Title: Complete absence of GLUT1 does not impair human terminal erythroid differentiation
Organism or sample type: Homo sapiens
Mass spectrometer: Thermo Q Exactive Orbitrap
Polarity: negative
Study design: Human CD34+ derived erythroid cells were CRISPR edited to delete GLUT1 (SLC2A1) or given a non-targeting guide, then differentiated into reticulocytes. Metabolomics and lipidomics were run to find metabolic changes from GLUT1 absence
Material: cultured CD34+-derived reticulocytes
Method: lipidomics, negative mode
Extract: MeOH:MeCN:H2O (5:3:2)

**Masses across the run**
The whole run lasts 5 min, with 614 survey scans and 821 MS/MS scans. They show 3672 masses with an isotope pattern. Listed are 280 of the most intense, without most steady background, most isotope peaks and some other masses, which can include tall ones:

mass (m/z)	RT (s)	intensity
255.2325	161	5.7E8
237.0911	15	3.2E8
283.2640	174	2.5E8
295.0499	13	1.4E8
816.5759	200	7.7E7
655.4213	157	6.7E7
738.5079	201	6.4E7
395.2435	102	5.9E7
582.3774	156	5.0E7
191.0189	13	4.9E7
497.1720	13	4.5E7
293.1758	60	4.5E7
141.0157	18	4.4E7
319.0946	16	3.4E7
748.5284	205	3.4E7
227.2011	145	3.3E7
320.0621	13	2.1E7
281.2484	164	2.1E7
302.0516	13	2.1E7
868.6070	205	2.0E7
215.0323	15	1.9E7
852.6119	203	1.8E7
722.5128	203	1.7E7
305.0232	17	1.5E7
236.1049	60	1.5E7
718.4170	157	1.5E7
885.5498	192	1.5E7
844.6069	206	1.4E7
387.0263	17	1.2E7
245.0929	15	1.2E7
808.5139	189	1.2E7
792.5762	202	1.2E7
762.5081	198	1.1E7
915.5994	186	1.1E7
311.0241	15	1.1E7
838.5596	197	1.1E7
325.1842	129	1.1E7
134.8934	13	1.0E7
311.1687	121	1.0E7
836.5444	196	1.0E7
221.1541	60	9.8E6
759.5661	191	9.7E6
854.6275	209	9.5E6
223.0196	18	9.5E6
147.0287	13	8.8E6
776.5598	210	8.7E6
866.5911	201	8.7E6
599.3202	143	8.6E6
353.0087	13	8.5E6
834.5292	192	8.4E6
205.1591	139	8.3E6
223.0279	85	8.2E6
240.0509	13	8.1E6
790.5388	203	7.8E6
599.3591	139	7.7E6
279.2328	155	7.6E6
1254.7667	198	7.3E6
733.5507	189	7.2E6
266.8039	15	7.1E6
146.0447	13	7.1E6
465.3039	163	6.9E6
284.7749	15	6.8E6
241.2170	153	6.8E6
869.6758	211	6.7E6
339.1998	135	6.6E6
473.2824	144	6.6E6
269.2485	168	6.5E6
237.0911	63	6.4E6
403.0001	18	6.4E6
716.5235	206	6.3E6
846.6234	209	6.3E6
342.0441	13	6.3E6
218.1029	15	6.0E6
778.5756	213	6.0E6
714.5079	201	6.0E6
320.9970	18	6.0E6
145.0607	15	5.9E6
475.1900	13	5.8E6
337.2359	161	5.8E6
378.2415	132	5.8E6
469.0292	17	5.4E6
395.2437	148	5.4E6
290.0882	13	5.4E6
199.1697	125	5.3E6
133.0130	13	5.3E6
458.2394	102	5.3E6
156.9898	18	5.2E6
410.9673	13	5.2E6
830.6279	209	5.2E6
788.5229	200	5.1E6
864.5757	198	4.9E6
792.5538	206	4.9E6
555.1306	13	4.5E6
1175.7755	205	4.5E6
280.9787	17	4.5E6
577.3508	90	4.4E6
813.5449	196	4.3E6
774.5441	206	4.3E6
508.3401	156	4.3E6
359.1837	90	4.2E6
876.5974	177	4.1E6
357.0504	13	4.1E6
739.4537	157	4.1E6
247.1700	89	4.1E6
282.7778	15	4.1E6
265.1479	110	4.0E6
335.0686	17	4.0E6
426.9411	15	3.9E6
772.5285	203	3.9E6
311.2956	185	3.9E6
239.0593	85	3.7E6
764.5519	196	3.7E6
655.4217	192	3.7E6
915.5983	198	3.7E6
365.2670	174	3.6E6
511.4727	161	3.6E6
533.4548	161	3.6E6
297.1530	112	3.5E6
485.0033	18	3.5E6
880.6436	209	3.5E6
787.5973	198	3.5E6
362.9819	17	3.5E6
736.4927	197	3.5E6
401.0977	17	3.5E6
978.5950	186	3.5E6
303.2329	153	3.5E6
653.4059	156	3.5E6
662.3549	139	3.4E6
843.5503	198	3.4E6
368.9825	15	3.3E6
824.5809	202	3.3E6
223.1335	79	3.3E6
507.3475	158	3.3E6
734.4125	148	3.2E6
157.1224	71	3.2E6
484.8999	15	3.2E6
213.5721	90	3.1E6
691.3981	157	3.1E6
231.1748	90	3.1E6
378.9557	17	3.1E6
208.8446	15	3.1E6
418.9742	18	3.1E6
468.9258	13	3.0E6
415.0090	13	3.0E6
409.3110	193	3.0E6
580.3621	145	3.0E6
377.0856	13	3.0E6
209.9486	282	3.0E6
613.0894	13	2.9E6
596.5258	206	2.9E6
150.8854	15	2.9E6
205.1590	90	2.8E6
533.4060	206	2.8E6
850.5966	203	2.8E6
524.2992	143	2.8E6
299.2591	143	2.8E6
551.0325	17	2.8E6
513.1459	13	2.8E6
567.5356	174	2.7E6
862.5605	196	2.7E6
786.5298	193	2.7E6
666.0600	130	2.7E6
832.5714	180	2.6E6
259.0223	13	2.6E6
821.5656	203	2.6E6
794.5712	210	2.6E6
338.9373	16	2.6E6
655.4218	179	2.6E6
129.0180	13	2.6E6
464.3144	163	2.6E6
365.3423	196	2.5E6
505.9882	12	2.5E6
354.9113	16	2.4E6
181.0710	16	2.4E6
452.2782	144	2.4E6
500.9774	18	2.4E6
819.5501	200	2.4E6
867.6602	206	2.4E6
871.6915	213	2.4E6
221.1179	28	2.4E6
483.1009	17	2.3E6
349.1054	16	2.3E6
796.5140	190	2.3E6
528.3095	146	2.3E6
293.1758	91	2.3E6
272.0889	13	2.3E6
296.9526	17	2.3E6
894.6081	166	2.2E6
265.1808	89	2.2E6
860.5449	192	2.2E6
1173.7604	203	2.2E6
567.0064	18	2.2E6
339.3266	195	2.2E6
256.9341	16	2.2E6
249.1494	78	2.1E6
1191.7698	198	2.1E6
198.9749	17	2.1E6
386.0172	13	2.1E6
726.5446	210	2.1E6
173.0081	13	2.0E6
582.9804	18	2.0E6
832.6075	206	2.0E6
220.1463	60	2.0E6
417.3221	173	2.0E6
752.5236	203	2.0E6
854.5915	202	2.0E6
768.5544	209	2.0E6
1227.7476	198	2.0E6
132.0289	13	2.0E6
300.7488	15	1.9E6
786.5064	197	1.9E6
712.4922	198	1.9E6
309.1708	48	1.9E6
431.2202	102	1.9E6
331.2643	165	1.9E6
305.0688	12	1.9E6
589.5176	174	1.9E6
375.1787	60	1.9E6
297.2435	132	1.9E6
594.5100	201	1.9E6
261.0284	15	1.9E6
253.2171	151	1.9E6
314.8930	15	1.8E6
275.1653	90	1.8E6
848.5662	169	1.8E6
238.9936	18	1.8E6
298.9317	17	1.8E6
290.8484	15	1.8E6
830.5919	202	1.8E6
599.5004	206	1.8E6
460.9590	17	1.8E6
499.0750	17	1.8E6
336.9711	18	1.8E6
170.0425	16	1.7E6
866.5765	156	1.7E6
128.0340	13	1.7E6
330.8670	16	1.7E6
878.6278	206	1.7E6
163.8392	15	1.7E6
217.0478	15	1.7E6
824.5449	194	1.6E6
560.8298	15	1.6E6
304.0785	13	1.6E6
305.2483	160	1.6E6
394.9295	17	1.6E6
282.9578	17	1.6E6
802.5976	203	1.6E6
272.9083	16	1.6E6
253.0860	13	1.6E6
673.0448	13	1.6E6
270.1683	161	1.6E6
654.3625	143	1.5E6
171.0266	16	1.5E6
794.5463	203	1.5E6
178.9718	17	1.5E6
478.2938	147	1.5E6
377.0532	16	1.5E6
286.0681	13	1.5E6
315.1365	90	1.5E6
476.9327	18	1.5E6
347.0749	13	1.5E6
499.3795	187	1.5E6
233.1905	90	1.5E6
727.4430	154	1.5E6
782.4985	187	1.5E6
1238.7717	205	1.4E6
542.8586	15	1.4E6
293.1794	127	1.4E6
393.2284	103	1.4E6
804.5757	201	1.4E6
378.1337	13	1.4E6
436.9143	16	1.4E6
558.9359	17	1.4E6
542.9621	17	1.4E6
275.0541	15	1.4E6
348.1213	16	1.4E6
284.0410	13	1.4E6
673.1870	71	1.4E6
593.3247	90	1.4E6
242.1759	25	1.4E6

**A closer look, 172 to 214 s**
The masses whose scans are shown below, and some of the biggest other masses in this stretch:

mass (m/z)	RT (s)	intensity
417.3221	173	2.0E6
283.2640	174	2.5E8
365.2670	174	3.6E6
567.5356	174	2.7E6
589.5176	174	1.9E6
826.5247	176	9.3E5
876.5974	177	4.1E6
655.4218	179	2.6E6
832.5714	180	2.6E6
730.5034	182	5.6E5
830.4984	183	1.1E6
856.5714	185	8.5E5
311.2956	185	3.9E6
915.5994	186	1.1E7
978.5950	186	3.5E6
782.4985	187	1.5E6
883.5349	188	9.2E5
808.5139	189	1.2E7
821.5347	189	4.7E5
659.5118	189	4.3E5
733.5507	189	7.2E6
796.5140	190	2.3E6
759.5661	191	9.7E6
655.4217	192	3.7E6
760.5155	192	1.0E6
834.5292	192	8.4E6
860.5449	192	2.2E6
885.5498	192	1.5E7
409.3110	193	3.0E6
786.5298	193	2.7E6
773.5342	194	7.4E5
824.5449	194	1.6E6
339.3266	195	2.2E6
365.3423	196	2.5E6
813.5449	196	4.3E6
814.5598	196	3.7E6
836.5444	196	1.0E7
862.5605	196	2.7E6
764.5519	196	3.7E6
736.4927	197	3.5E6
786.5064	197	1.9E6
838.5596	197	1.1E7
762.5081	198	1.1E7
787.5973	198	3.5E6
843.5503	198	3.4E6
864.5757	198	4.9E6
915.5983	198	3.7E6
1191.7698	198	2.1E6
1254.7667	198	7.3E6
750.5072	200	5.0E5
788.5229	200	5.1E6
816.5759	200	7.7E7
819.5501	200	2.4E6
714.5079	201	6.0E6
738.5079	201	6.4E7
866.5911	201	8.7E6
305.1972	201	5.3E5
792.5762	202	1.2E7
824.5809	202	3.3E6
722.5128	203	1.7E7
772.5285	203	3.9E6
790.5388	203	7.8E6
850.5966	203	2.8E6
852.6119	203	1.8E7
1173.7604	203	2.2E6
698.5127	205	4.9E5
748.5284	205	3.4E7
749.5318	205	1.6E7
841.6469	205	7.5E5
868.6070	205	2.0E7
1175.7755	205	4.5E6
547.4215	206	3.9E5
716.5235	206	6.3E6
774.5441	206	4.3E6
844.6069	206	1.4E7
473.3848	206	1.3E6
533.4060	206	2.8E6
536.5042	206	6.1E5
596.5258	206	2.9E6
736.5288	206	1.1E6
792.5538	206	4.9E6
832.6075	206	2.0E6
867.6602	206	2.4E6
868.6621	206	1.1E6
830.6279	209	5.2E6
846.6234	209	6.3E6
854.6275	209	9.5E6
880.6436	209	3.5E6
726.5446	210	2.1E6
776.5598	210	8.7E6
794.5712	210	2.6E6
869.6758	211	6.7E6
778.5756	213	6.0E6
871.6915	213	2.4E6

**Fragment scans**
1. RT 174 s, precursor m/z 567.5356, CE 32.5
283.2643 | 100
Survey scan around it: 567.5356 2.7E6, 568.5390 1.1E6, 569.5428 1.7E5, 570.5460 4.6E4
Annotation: Composition C36H71O4-; not identified further.
Peak assignments:
283.2643 C18H35O2-

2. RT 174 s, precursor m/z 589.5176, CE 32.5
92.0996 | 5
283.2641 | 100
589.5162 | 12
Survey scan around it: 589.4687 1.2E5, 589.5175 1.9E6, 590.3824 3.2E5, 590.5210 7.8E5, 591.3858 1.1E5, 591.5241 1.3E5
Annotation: Composition C36H70NaO4-; not identified further. This ion alone may not settle the call.
Peak assignments:
589.5162 precursor
283.2641 C18H35O2-

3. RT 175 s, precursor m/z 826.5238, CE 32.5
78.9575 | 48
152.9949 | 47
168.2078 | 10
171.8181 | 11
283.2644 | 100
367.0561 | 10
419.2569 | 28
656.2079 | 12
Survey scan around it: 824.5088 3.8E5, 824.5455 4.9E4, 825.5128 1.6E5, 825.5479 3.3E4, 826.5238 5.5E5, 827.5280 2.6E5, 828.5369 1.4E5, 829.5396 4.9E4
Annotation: Composition C44H77NO11P-; not identified further.

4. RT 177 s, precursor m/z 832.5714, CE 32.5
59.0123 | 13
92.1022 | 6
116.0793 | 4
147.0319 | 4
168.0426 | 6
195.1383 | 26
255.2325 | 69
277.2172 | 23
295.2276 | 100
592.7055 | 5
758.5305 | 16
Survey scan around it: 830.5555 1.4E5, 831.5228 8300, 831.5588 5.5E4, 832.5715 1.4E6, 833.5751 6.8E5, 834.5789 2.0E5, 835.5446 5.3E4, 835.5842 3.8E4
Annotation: Level 3: C42H80NO9P | [M+CH3COO]- | PC 34:2;O or isomer. Class: phosphatidylcholine.
Peak assignments:
758.5305 C41H77NO9P- (loss of C3H6O2)
295.2276 C18H31O3-
277.2172 C18H29O2-
255.2325 C16H31O2-
195.1383 C12H19O2-
168.0426 C4H11NO4P-

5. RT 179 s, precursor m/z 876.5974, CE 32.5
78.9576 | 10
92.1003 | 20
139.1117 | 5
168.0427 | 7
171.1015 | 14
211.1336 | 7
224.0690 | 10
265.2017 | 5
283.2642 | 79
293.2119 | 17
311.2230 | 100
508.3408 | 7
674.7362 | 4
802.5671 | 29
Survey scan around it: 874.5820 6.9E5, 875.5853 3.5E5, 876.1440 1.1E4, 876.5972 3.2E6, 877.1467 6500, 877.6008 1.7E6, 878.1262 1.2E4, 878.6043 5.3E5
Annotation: Likely formula C44H84NO10P ([M+CH3COO]-, ion C46H87NO12P-). Likely class: Glycerophospholipids.
Peak assignments:
508.3408 C25H51NO7P-
293.2119 C18H29O3-
283.2642 C18H35O2-
265.2017 C13H29O5-
224.0690 C7H15NO5P-
211.1336 C12H19O3-
171.1015 C9H15O3-
168.0427 C4H11NO4P-
139.1117 C9H15O-

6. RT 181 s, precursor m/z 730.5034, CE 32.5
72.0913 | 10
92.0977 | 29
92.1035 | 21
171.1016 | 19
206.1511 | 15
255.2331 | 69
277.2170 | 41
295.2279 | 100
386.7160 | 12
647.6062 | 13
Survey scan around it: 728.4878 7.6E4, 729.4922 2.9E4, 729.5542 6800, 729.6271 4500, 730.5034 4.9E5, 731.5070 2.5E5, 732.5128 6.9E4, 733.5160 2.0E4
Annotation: Lipid PE 34:2;O (C39H74NO9P, [M-H]-); chains and positions are not fixed.
Peak assignments:
277.2170 C18H29O2-
171.1016 C9H15O3-

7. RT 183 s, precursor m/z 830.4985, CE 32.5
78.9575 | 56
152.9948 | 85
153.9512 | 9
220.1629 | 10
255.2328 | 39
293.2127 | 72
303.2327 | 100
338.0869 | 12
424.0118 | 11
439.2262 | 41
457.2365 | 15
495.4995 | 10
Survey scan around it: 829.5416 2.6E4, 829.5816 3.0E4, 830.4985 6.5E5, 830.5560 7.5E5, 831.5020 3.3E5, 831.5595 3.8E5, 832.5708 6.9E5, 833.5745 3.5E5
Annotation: Likely formula C46H74NO10P ([M-H]-, ion C46H73NO10P-). Likely class: Glycerophospholipids.
Peak assignments:
457.2365 C26H36NO4P-•
439.2262 C30H31O3-
303.2327 C20H31O2-
293.2127 C21H27N-•
255.2328 C16H31O2-
152.9948 C3H6O5P-

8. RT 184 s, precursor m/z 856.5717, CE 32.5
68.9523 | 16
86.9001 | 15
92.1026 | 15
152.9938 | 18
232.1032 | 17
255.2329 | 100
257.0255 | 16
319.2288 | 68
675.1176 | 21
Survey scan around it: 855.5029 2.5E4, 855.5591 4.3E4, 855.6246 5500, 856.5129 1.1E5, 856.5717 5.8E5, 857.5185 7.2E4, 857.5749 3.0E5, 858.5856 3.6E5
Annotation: Best ion formula, uncertain: C46H83NO11P-.
Peak assignments:
319.2288 C23H29N-•
255.2329 C16H31O2-

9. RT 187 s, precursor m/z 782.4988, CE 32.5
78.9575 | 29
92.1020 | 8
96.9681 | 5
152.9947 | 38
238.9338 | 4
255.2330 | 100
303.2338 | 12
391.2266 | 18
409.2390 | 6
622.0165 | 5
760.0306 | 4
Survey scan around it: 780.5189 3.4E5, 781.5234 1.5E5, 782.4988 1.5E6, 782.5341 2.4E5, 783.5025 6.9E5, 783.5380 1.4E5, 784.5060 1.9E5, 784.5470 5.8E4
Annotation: Likely formula C42H74NO10P ([M-H]-, ion C42H73NO10P-). Likely class: Glycerophospholipids.
Peak assignments:
391.2266 C26H31O3-
255.2330 C16H31O2-
152.9947 C3H6O5P-

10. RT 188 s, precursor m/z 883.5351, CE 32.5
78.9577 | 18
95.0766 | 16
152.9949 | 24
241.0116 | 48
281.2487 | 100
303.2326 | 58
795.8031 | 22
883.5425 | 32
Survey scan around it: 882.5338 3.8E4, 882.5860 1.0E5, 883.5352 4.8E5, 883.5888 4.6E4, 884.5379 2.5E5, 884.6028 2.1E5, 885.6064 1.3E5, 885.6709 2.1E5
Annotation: Fragments are those of a phosphatidylinositol. Mass fits PI 18:1_20:4, C47H81O13P, as [M-H]-.
Peak assignments:
303.2326 C20H31O2-
241.0116 C6H10O8P-
152.9949 C3H6O5P-

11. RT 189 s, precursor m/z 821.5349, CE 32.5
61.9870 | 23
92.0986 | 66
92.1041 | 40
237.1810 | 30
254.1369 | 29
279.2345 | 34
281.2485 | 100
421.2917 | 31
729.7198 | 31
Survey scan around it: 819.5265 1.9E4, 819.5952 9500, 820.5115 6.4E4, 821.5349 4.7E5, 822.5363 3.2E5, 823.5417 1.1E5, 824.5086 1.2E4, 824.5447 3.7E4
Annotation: Composition C46H78O10P-; not identified further. This scan alone may not settle the call.

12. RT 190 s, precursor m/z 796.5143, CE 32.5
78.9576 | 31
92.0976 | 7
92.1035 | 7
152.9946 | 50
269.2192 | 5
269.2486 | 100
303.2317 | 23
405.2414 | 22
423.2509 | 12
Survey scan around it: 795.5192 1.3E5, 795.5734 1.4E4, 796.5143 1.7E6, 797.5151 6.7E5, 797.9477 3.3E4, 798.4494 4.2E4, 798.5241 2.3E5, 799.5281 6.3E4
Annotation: Likely formula C43H76NO10P ([M-H]-, ion C43H75NO10P-). Likely class: Glycerophospholipids.
Peak assignments:
405.2414 C27H33O3-
303.2317 C20H31O2-
269.2486 C17H33O2-
152.9946 C3H6O5P-

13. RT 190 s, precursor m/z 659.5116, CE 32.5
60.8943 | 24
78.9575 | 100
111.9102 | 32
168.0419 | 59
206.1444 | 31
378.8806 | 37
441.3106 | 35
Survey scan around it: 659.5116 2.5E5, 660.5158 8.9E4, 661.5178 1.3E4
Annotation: Best ion formula, uncertain: C36H72N2O6P-. Some main peaks are unassigned, so the spectrum may be mixed.

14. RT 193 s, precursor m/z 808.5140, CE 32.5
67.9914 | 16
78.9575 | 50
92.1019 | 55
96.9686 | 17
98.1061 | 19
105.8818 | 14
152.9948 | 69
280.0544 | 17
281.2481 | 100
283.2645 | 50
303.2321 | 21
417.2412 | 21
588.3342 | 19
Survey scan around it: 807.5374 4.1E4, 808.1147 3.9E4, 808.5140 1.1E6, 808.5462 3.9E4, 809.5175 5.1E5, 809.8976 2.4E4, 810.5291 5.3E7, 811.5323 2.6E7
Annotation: Lipid PS 38:5 (C44H76NO10P, [M-H]-); chains and positions are not fixed.
Peak assignments:
417.2412 C28H33O3-
303.2321 C20H31O2-
281.2481 C18H33O2-
152.9948 C3H6O5P-
96.9686 H2O4P-

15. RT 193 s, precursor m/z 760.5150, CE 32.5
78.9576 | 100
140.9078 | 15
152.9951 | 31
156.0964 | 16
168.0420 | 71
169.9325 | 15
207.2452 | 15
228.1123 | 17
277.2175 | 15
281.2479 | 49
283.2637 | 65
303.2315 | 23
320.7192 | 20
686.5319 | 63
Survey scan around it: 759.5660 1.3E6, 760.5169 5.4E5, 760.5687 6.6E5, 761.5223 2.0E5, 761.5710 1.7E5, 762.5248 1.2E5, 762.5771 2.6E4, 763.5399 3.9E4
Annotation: Best ion formula, uncertain: C40H75NO10P-. This ion alone may not settle the call. The spectrum may be mixed.
Peak assignments:
303.2315 C20H31O2-
283.2637 C18H35O2-
281.2479 C18H33O2-
168.0420 C4H11NO4P-
152.9951 C3H6O5P-

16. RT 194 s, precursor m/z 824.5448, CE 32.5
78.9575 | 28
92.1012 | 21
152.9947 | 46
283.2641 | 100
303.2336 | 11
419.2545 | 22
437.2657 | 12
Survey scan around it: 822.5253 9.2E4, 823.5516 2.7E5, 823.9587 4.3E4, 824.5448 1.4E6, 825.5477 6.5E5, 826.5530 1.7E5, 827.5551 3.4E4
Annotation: Lipid PS 39:4 (C45H80NO10P, [M-H]-); chains and positions are not fixed.
Peak assignments:
437.2657 C21H42O7P-
419.2545 C21H40O6P-
283.2641 C18H35O2-
152.9947 C3H6O5P-

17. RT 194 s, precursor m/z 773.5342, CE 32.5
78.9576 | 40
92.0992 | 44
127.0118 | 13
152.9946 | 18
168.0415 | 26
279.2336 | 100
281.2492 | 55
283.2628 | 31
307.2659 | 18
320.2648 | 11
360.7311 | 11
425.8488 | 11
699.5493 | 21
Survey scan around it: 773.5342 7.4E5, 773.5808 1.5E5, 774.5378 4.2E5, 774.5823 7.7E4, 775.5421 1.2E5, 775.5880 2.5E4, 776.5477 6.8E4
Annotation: Fragments are those of a phosphatidylglycerol (or its isomer BMP). Mass fits PG 36:2, C42H79O10P, as [M-H]-. Only the total of carbons and double bonds is known.
Peak assignments:
283.2628 C18H35O2-
168.0415 C8H8O4-•
152.9946 C3H6O5P-

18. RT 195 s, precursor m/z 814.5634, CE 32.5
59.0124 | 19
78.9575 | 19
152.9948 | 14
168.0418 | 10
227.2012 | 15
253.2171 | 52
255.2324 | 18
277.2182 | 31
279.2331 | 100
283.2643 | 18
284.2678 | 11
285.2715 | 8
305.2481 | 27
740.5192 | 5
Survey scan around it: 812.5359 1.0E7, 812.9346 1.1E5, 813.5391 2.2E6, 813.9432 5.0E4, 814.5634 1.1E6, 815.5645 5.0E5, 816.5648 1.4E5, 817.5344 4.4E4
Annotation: Lipid: PC 16:1_18:2 (C42H78NO8P, [M+CH3COO]-).
Peak assignments:
740.5192 C41H75NO8P- (loss of C3H6O2)
305.2481 C20H33O2-
255.2324 C16H31O2-
253.2171 C16H29O2-
227.2012 C14H27O2-
168.0418 C4H11NO4P-
152.9948 C3H6O5P-

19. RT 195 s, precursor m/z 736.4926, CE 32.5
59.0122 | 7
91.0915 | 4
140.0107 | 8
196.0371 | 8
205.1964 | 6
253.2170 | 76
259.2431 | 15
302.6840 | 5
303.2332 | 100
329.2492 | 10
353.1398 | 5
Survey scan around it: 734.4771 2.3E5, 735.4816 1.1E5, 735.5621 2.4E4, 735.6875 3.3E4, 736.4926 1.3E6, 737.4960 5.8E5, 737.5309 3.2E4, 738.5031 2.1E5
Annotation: [M-H]- of PE 16:1_20:4, C41H72NO8P (rule-based lipid annotation).
Peak assignments:
259.2431 C19H31-
253.2170 C16H29O2-
196.0371 C5H11NO5P-
140.0107 C2H7NO4P-

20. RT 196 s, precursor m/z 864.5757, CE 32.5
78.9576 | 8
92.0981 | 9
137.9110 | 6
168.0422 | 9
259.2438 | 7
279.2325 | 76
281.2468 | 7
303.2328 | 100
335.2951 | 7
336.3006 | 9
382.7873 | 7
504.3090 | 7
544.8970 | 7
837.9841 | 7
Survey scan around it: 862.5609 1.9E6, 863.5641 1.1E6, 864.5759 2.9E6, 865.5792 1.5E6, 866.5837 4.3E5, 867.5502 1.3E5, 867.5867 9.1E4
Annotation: Likely formula C46H80NO8P ([M+CH3COO]-, ion C48H83NO10P-). Likely class: Glycerophospholipids.
Peak assignments:
504.3090 C25H47NO7P-
335.2951 C22H39O2-
303.2328 C20H31O2-
281.2468 C18H33O2-
279.2325 C18H31O2-
168.0422 C4H11NO4P-

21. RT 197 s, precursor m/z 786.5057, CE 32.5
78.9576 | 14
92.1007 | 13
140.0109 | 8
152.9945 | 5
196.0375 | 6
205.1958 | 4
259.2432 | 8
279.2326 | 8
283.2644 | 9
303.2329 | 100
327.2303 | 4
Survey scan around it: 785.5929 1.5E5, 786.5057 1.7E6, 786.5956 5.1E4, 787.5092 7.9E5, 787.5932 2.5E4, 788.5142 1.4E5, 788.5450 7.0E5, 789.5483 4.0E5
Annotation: Lipid PE 38:5 (C43H76NO8P, [M+Na-2H]-); chains and positions are not fixed. This ion alone may not settle the call.
Peak assignments:
303.2329 C20H31O2-
279.2326 C18H31O2-
205.1958 C15H25-

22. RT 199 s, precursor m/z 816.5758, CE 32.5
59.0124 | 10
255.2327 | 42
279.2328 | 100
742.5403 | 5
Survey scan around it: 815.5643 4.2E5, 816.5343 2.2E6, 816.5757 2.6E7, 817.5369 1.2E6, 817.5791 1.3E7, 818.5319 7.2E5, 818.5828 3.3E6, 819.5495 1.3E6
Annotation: Level 3: PC 16:0_18:2 | C42H80NO8P | [M+CH3COO]-.
Peak assignments:
279.2328 C18H31O2-
255.2327 C16H31O2-

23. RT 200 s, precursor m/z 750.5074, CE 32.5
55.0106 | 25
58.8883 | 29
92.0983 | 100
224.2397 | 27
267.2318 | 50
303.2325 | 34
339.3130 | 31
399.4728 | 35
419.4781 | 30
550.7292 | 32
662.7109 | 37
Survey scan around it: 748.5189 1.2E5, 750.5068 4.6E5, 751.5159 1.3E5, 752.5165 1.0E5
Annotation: Best ion formula, uncertain: C42H73NO8P-. Some main peaks are unassigned, so the spectrum may be mixed.

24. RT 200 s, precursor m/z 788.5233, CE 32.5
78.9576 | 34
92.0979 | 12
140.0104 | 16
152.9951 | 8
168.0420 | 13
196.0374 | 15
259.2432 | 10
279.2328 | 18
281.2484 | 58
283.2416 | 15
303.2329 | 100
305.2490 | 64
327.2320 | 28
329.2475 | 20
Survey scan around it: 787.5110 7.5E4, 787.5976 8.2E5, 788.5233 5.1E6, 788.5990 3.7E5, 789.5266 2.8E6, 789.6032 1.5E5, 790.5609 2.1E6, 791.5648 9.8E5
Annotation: Lipid: PE 40:7 (C45H76NO8P, [M-H]-).
Peak assignments:
329.2475 C22H33O2-
327.2320 C22H31O2-
303.2329 C20H31O2-
283.2416 C21H31-
281.2484 C18H33O2-
279.2328 C18H31O2-
196.0374 C5H11NO5P-
168.0420 C4H11NO4P-
152.9951 C3H6O5P-
140.0104 C2H7NO4P-

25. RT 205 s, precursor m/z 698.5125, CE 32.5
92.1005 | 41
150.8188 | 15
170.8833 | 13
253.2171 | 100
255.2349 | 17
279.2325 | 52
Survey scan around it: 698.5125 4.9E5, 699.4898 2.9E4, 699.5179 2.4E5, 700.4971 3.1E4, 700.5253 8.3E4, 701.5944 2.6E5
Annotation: Likely formula C39H74NO7P ([M-H]-, ion C39H73NO7P-). Likely class: Glycerophospholipids. This scan alone may not settle the call.
Peak assignments:
279.2325 C18H31O2-
253.2171 C16H29O2-

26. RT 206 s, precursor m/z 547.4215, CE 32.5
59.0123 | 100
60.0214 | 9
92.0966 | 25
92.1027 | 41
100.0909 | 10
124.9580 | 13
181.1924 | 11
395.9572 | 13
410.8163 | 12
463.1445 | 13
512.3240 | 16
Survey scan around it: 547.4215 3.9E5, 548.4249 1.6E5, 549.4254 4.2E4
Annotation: Best ion formula, uncertain: C30H59O8-. Some main peaks are unassigned, so the spectrum may be mixed.

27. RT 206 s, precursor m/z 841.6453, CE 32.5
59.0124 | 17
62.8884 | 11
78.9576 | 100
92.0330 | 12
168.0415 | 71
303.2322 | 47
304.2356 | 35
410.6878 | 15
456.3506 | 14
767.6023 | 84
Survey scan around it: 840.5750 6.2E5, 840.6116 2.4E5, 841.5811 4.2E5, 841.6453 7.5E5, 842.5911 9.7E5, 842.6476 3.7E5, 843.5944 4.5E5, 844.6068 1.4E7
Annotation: Composition C47H90N2O8P-; not identified further. Likely class: Sphingolipids.
Peak assignments:
767.6023 C44H84N2O6P- (loss of C3H6O2)
303.2322 C20H31O2-
168.0415 C4H11NO4P-

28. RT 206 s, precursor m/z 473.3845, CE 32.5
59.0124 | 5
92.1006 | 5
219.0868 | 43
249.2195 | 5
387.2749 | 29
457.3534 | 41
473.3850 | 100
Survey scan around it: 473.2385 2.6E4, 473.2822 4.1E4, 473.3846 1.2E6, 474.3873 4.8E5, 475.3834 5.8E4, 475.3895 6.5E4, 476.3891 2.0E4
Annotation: Ranked ion formulas (unconfirmed): C27H53O6-, score 0.90. If right, neutral C27H54O6, [M-H]-. Assuming C27H53O6-: fragment formulas: 457.3534 C26H49O6-, 387.2749 C21H39O6-, 219.0868 C9H15O6-. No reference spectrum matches.

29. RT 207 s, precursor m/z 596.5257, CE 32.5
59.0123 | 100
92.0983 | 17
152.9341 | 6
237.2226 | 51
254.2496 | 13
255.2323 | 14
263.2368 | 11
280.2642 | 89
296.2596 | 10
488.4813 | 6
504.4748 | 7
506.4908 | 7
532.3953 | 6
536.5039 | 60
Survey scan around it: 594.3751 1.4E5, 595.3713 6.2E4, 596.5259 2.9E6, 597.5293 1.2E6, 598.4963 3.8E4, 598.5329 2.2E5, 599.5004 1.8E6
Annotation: Composition C36H70NO5-; not identified further.

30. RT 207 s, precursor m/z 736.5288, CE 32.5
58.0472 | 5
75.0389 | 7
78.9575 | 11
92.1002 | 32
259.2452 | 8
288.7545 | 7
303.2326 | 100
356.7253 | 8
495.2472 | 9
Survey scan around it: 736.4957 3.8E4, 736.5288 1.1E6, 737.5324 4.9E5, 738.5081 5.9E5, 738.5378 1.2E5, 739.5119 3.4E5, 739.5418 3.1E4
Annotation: Best ion formula, uncertain: C42H75NO7P-.
Peak assignments:
303.2326 C20H31O2-

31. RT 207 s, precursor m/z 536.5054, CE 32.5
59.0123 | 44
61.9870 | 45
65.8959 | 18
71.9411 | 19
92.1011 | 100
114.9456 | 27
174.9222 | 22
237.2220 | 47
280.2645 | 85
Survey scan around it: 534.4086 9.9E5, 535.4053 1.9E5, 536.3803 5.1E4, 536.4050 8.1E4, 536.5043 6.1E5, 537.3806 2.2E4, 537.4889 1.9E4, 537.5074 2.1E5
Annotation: Elutes with scan 29, and the two masses fit one molecule, C34H67NO3, as [M+CH3COO]- there and [M-H]- here. That would make the ion C34H66NO3-.

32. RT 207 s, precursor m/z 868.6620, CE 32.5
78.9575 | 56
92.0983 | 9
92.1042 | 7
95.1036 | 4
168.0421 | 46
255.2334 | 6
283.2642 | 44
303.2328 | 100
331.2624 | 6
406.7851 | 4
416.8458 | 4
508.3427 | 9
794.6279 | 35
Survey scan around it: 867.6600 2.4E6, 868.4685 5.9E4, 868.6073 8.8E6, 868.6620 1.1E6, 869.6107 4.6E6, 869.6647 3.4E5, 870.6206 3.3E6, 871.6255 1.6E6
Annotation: Probably SM 42:4;O2, C47H89N2O6P, as [M+CH3COO]-. What was isolated is the M+1 isotope of that ion. The spectrum may be mixed.

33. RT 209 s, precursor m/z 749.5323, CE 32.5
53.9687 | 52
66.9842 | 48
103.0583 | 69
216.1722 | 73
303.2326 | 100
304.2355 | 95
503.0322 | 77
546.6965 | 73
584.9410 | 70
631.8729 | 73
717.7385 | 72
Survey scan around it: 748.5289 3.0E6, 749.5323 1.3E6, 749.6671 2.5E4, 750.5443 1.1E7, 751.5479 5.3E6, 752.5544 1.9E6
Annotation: Best ion formula, uncertain: C43H75NO7P-. What was isolated is the M+1 isotope of that ion.

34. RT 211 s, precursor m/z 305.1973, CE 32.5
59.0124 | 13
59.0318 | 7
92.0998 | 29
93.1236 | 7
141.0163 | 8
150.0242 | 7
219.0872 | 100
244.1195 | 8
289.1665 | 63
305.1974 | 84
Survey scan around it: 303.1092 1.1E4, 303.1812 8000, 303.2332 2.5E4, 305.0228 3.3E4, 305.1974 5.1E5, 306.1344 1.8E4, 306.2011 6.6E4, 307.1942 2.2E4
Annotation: Ranked ion formulas (unconfirmed): C16H25N4O2-, score 0.16. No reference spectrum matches.

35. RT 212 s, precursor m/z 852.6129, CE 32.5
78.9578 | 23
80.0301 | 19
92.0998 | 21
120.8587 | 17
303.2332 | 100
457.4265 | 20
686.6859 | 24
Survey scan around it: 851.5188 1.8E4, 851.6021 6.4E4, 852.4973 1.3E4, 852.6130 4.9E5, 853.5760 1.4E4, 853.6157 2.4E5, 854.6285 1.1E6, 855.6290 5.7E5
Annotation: Tentatively the lipid PS O-42:4 (C48H88NO9P, [M-H]-).
Peak assignments:
457.4265 C31H55NO-•
78.9578 O3P-

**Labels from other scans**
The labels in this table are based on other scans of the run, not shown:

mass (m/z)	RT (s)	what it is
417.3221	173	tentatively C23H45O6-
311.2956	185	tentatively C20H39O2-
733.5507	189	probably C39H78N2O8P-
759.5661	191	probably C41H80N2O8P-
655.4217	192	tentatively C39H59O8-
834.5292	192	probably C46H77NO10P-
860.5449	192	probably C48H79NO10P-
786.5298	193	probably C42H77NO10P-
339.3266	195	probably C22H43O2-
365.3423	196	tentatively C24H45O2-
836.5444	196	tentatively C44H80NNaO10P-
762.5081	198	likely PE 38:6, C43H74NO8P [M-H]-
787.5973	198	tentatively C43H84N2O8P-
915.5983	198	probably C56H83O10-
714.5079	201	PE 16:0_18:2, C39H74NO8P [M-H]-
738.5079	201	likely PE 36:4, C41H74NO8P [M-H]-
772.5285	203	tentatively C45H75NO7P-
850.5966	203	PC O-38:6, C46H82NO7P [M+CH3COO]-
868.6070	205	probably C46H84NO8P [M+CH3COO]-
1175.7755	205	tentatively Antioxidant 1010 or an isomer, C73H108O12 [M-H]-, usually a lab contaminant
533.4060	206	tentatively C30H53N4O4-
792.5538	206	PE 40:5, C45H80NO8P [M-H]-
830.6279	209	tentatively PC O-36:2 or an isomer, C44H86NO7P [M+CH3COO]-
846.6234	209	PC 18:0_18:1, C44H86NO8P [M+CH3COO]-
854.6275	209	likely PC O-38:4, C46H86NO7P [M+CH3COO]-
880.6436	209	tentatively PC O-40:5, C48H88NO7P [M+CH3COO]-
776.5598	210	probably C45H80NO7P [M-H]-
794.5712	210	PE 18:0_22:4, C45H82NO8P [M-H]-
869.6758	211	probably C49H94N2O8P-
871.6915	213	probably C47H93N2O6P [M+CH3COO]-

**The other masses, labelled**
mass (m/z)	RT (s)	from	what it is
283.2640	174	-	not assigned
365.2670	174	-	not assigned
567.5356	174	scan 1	C36H71O4-
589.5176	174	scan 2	probably C36H70NaO4-
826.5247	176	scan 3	probably C44H77NO11P-
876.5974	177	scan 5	probably C44H84NO10P [M+CH3COO]-
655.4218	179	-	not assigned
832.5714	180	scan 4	tentatively PC 34:2;O or an isomer, C42H80NO9P [M+CH3COO]-
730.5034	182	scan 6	PE 34:2;O, C39H74NO9P [M-H]-
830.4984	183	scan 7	probably C46H74NO10P [M-H]-
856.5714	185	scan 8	tentatively C46H83NO11P-
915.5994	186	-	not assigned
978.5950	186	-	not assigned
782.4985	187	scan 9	probably C42H74NO10P [M-H]-
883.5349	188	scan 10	PI 18:1_20:4, C47H81O13P [M-H]-
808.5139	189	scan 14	PS 38:5, C44H76NO10P [M-H]-
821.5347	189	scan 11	probably C46H78O10P-
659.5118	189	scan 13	tentatively C36H72N2O6P- (the spectrum may be mixed)
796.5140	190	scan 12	probably C43H76NO10P [M-H]-
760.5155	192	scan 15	tentatively C40H75NO10P- (the spectrum may be mixed)
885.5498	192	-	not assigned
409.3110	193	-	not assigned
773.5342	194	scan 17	PG 36:2 or its isomer BMP, C42H79O10P [M-H]-
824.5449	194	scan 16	PS 39:4, C45H80NO10P [M-H]-
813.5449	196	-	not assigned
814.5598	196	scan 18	PC 16:1_18:2, C42H78NO8P [M+CH3COO]-
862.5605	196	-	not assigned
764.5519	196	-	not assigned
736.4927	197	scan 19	PE 16:1_20:4, C41H72NO8P [M-H]-
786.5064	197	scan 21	likely PE 38:5, C43H76NO8P [M+Na-2H]-
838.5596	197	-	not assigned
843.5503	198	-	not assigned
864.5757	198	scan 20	probably C46H80NO8P [M+CH3COO]-
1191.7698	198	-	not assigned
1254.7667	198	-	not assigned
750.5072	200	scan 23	tentatively C42H73NO8P- (the spectrum may be mixed)
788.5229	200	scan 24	PE 40:7, C45H76NO8P [M-H]-
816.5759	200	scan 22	PC 16:0_18:2, C42H80NO8P [M+CH3COO]-
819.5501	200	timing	probably [M+NO3]- of the molecule that gives 816.5759 (PC 16:0_18:2)
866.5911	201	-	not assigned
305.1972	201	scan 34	not assigned
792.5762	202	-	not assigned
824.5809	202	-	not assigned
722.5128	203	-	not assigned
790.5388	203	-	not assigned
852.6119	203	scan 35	tentatively PS O-42:4, C48H88NO9P [M-H]-
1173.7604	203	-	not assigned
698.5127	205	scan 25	probably C39H74NO7P [M-H]-
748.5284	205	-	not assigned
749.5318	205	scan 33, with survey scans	probably an isotope peak of 748.5284
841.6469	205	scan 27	C47H90N2O8P-
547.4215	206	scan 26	tentatively C30H59O8- (the spectrum may be mixed)
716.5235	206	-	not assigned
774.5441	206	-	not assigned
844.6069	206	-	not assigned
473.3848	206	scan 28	not assigned
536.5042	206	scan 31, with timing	C34H66NO3-, probably an in-source fragment of the molecule that gives 596.5258 (C36H70NO5-)
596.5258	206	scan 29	probably C36H70NO5-
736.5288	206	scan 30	tentatively C42H75NO7P-
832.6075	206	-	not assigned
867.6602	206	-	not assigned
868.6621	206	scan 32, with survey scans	probably an isotope peak of 867.6602
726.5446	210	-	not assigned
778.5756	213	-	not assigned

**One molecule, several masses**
- At 200 s, 2 masses probably come from one molecule, PC 16:0_18:2 (C42H80NO8P): 816.5759 [M+CH3COO]- and 819.5501 [M+NO3]-.